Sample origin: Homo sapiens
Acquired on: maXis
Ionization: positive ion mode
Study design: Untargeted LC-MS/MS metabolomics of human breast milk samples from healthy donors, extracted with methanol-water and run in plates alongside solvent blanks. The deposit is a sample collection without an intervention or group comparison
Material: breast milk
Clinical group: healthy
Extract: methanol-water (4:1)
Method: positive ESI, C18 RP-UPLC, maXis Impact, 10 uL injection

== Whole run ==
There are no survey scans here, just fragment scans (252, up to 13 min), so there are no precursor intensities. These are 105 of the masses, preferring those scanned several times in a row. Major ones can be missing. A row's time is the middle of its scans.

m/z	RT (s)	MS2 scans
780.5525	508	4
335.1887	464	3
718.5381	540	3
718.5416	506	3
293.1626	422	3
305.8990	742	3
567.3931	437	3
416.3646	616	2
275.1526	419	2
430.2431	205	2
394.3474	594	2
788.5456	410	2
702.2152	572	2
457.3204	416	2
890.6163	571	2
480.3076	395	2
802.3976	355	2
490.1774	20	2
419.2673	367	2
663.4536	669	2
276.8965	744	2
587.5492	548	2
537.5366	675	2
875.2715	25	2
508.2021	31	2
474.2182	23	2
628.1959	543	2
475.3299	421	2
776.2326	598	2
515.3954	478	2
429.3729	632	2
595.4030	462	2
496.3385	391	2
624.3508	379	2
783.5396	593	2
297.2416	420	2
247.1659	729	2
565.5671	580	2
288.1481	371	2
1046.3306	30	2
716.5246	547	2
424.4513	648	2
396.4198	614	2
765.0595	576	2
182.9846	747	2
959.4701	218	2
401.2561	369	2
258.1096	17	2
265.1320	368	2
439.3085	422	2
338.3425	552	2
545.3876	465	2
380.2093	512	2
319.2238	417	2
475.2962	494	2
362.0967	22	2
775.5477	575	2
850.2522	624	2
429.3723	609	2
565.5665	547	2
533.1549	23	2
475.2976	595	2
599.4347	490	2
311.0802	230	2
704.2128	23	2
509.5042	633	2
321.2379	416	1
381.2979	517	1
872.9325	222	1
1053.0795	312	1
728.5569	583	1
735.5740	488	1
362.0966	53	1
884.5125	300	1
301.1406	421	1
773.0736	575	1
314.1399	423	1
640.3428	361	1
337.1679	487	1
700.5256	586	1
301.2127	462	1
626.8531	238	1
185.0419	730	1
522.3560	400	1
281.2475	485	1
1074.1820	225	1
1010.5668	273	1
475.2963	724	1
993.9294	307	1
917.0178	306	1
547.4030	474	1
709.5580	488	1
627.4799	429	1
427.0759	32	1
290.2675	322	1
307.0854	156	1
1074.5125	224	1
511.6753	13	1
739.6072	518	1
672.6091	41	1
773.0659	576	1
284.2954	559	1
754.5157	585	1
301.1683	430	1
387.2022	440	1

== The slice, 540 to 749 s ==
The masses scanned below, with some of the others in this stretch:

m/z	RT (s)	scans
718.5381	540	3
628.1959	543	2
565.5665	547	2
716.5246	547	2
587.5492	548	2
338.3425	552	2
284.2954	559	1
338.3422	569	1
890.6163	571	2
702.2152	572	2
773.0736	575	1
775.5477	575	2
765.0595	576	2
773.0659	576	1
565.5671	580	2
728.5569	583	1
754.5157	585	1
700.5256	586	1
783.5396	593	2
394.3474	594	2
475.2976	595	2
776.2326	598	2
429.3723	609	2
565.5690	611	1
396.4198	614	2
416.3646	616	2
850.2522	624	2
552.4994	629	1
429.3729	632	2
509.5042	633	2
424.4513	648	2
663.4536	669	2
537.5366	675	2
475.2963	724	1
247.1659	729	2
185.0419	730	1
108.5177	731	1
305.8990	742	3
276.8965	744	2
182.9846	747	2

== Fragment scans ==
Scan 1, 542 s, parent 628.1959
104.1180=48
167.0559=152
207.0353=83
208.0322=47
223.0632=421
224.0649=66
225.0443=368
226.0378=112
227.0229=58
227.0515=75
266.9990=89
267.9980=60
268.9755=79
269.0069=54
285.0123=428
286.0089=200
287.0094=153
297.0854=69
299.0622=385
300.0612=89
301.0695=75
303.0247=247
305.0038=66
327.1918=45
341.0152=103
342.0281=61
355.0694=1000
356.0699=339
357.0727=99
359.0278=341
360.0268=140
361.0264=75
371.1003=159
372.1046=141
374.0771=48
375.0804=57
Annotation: Likely siloxane background ion.

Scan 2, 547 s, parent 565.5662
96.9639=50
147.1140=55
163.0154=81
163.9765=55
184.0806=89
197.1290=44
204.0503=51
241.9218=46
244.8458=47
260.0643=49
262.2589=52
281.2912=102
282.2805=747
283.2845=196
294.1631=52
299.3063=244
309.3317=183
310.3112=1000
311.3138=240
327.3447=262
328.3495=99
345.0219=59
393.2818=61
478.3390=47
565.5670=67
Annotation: Likely N-[2-(hexadecanoylamino)ethyl]octadecanamide, CCCCCCCCCCCCCCCCCC(=O)NCCNC(=O)CCCCCCCCCCCCCCC or a close isomer (C36H72N2O2, [M+H]+). Likely class: Fatty Acyls. A better scan would help confirm this.
Annotated peaks: m/z 282.2805 C18H36NO+ | m/z 299.3063 C18H39N2O+ | m/z 310.3112 C20H40NO+ | m/z 565.5670 precursor

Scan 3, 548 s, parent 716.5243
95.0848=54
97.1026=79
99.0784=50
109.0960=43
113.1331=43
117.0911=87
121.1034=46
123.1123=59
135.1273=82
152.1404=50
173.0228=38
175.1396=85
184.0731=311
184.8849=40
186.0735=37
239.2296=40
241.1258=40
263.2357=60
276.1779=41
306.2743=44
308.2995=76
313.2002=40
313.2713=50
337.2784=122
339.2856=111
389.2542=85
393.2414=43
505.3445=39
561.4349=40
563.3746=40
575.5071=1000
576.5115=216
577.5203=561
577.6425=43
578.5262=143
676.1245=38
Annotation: Ion formula C39H75NO8P+; adduct and structure open.

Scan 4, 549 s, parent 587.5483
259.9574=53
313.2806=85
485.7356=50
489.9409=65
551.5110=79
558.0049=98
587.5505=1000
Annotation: Elutes with scan 2, and the two masses fit one molecule, C36H72N2O2, as [M+H]+ there and [M+Na]+ here. Without that clue: Likely inorganic or metal-containing ion.

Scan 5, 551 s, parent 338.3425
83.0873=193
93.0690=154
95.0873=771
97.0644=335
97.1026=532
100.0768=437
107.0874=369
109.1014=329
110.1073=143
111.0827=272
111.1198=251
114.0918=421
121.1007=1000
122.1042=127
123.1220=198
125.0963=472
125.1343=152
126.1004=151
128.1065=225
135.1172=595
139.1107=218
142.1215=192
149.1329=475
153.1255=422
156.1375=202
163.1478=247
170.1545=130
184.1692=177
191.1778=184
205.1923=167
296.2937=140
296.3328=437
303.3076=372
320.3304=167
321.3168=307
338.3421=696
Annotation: Ion C22H44NO+, likely [M+H]+ of C22H43NO; structure open.

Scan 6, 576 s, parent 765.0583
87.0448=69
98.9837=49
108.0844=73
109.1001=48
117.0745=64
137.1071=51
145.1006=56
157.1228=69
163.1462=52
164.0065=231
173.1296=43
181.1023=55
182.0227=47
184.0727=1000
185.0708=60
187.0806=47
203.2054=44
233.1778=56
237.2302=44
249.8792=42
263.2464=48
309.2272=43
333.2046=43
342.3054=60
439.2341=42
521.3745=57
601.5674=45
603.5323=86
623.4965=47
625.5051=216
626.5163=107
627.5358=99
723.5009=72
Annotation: Small ions: 157.1228 C9H17O2+, 145.1006 C11H13+, 137.1071 C8H13N2+, 87.0448 C4H7O2+.

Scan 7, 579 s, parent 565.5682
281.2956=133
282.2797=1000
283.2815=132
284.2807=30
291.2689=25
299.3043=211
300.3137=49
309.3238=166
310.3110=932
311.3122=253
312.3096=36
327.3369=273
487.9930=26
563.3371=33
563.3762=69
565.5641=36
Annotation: Likely N-[2-(hexadecanoylamino)ethyl]octadecanamide, CCCCCCCCCCCCCCCCCC(=O)NCCNC(=O)CCCCCCCCCCCCCCC or a close isomer (C36H72N2O2, [M+H]+). Likely class: Fatty Acyls.
Annotated peaks: m/z 281.2956 C18H37N2+ | m/z 282.2797 C18H36NO+ | m/z 299.3043 C18H39N2O+ | m/z 310.3110 C20H40NO+ | m/z 327.3369 C20H43N2O+ | m/z 565.5641 precursor

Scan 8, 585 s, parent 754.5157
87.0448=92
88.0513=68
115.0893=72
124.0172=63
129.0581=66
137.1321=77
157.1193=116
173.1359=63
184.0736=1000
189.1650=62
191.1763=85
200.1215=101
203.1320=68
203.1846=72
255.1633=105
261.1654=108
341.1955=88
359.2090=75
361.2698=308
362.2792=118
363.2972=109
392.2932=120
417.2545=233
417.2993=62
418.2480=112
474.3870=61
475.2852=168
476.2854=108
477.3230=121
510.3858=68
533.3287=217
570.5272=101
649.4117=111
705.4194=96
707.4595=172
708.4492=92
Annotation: Small ions: 137.1321 C10H17+, 87.0448 C4H7O2+.

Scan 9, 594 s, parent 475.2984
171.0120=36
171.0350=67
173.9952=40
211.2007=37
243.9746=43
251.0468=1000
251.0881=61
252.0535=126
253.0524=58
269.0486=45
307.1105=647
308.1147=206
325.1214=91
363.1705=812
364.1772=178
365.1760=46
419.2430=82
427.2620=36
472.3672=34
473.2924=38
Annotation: Ion C28H44O4P+, likely [M+H]+ of C28H43O4P; structure open. Likely class: Organic phosphoric acids and derivatives.
Annotated peaks: m/z 251.0468 C12H12O4P+ | m/z 252.0535 C12H13O4P+• | m/z 307.1105 C16H20O4P+ (loss of C12H24) | m/z 363.1705 C20H28O4P+ (loss of C8H16)

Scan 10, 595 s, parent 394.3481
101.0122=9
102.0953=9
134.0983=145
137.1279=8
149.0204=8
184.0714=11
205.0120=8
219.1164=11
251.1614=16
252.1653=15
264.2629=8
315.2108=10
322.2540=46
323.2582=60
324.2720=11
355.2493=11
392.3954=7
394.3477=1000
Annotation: Ion formula C28H44N+; adduct and structure open. A better scan would help confirm this.

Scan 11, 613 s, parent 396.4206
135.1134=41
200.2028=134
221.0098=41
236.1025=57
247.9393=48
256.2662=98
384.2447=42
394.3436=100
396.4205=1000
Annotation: Ion formula C26H54NO+; adduct and structure open. A better scan would help confirm this.

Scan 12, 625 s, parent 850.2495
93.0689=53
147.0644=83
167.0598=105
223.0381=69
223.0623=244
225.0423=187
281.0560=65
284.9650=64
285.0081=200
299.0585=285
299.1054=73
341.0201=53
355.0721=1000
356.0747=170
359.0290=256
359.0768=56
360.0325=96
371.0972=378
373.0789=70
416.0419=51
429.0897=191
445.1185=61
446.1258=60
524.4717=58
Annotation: Likely siloxane background ion.

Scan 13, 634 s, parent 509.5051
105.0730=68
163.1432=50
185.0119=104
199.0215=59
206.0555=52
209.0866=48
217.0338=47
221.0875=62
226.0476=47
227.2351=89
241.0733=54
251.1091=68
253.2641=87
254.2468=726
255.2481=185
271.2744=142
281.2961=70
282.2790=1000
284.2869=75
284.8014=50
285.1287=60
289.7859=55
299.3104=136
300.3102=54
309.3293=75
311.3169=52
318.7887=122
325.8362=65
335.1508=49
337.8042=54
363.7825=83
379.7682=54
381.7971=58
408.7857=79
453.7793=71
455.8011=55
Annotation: Tentative composition C32H65N2O2+. A better scan would help confirm this.
Annotated peaks: m/z 163.1432 C7H19N2O2+ | m/z 253.2641 C16H33N2+ | m/z 254.2468 C16H32NO+ | m/z 271.2744 C16H35N2O+ | m/z 281.2961 C18H37N2+ | m/z 282.2790 C18H36NO+

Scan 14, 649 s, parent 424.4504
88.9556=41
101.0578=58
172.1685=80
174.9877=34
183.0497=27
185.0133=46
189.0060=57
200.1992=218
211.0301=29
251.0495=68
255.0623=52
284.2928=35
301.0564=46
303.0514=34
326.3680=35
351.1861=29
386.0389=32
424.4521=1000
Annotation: Tentative composition C28H58NO+. A better scan would help confirm this.

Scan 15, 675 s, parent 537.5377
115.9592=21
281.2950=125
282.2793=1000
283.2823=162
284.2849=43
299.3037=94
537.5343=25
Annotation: Tentatively N-[2-(hexadecanoylamino)ethyl]hexadecanamide, CCCCCCCCCCCCCCCC(=O)NCCNC(=O)CCCCCCCCCCCCCCC or a related isomer (C34H68N2O2, [M+H]+). A better scan would help confirm this.
Annotated peaks: m/z 281.2950 C18H37N2+ | m/z 282.2793 C18H36NO+ | m/z 537.5343 precursor

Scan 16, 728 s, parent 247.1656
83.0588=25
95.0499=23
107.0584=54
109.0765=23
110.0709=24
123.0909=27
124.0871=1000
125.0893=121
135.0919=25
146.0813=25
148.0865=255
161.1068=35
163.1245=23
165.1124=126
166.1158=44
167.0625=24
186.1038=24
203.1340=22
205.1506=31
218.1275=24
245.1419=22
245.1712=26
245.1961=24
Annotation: Tentative composition C12H19N6+.
Annotated peaks: m/z 124.0871 C6H10N3+ (loss of C6H9N3) | m/z 148.0865 C8H10N3+ (loss of C4H9N3)

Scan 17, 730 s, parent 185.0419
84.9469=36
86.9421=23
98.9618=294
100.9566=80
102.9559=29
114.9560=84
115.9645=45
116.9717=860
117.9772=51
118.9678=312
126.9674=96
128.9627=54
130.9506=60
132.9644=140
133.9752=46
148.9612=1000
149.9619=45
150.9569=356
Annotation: Tentative composition C6H10NaO5+. May be an in-source fragment. Much of the strong signal is not assigned to this ion.

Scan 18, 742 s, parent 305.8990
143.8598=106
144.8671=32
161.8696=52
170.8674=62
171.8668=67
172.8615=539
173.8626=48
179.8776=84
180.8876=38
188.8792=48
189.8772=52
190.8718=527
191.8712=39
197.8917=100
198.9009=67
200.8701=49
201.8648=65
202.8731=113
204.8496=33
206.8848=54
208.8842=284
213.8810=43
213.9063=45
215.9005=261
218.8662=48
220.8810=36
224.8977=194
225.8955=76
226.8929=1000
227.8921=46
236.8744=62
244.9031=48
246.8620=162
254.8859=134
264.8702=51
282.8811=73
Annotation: Likely inorganic or metal-containing ion.

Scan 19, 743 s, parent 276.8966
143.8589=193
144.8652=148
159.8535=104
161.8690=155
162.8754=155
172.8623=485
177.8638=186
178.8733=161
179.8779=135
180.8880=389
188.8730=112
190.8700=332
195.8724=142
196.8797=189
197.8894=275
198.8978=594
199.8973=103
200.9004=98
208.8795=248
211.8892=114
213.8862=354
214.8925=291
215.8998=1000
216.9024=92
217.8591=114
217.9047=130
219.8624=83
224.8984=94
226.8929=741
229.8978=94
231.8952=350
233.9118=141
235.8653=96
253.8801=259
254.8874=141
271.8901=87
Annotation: Likely inorganic or metal-containing ion.

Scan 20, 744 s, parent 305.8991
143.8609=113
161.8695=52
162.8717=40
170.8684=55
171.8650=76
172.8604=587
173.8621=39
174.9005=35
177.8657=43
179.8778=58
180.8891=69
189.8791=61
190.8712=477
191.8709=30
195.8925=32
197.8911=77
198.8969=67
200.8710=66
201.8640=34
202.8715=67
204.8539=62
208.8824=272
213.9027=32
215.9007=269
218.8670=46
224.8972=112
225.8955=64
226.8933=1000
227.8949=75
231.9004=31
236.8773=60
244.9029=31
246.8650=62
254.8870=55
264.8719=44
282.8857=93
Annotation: Likely inorganic or metal-containing ion.

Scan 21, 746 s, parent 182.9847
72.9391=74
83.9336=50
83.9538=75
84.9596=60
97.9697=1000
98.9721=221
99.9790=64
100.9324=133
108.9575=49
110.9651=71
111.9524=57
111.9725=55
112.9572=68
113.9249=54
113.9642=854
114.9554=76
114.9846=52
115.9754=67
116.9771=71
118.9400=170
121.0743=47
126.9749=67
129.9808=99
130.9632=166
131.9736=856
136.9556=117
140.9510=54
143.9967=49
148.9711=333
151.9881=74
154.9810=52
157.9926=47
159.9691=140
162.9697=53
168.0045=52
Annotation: Likely inorganic or metal-containing ion.

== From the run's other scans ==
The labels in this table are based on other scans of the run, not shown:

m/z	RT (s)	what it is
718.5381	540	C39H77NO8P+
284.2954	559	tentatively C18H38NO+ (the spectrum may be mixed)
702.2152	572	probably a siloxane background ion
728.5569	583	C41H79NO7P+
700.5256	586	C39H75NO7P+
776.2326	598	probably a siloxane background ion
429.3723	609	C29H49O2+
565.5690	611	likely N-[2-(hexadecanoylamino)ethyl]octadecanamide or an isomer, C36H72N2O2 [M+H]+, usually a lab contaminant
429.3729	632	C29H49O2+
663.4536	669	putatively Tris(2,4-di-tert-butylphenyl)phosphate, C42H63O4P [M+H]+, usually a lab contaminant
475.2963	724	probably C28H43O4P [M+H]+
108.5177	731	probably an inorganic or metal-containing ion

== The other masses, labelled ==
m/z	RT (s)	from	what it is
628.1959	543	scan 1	probably a siloxane background ion
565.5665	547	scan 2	likely N-[2-(hexadecanoylamino)ethyl]octadecanamide or an isomer, C36H72N2O2 [M+H]+, usually a lab contaminant
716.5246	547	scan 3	probably C39H75NO8P+
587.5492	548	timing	probably [M+Na]+ of the molecule that gives 565.5665 (likely N-[2-(hexadecanoylamino)ethyl]octadecanamide or an isomer), usually a lab contaminant
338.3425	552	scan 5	probably C22H43NO [M+H]+
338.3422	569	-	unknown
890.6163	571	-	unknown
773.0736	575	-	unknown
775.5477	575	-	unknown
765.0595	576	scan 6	unknown
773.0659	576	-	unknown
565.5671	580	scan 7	likely N-[2-(hexadecanoylamino)ethyl]octadecanamide or an isomer, C36H72N2O2 [M+H]+, usually a lab contaminant
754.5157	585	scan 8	unknown
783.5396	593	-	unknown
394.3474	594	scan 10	probably C28H44N+
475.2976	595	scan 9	probably C28H43O4P [M+H]+
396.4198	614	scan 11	probably C26H54NO+
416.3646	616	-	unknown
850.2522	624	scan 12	probably a siloxane background ion
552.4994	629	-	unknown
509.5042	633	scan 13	tentatively C32H65N2O2+
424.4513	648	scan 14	tentatively C28H58NO+
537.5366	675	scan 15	tentatively N-[2-(hexadecanoylamino)ethyl]hexadecanamide or an isomer, C34H68N2O2 [M+H]+, usually a lab contaminant
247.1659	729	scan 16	tentatively C12H19N6+
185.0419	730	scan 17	tentatively C6H10NaO5+ (the spectrum may be mixed)
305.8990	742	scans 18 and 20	probably an inorganic or metal-containing ion
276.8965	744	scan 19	probably an inorganic or metal-containing ion
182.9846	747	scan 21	probably an inorganic or metal-containing ion

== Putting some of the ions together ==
- At 547 s, 2 masses probably come from one molecule, likely N-[2-(hexadecanoylamino)ethyl]octadecanamide or an isomer (C36H72N2O2), usually a lab contaminant: 565.5665 [M+H]+ and 587.5492 [M+Na]+.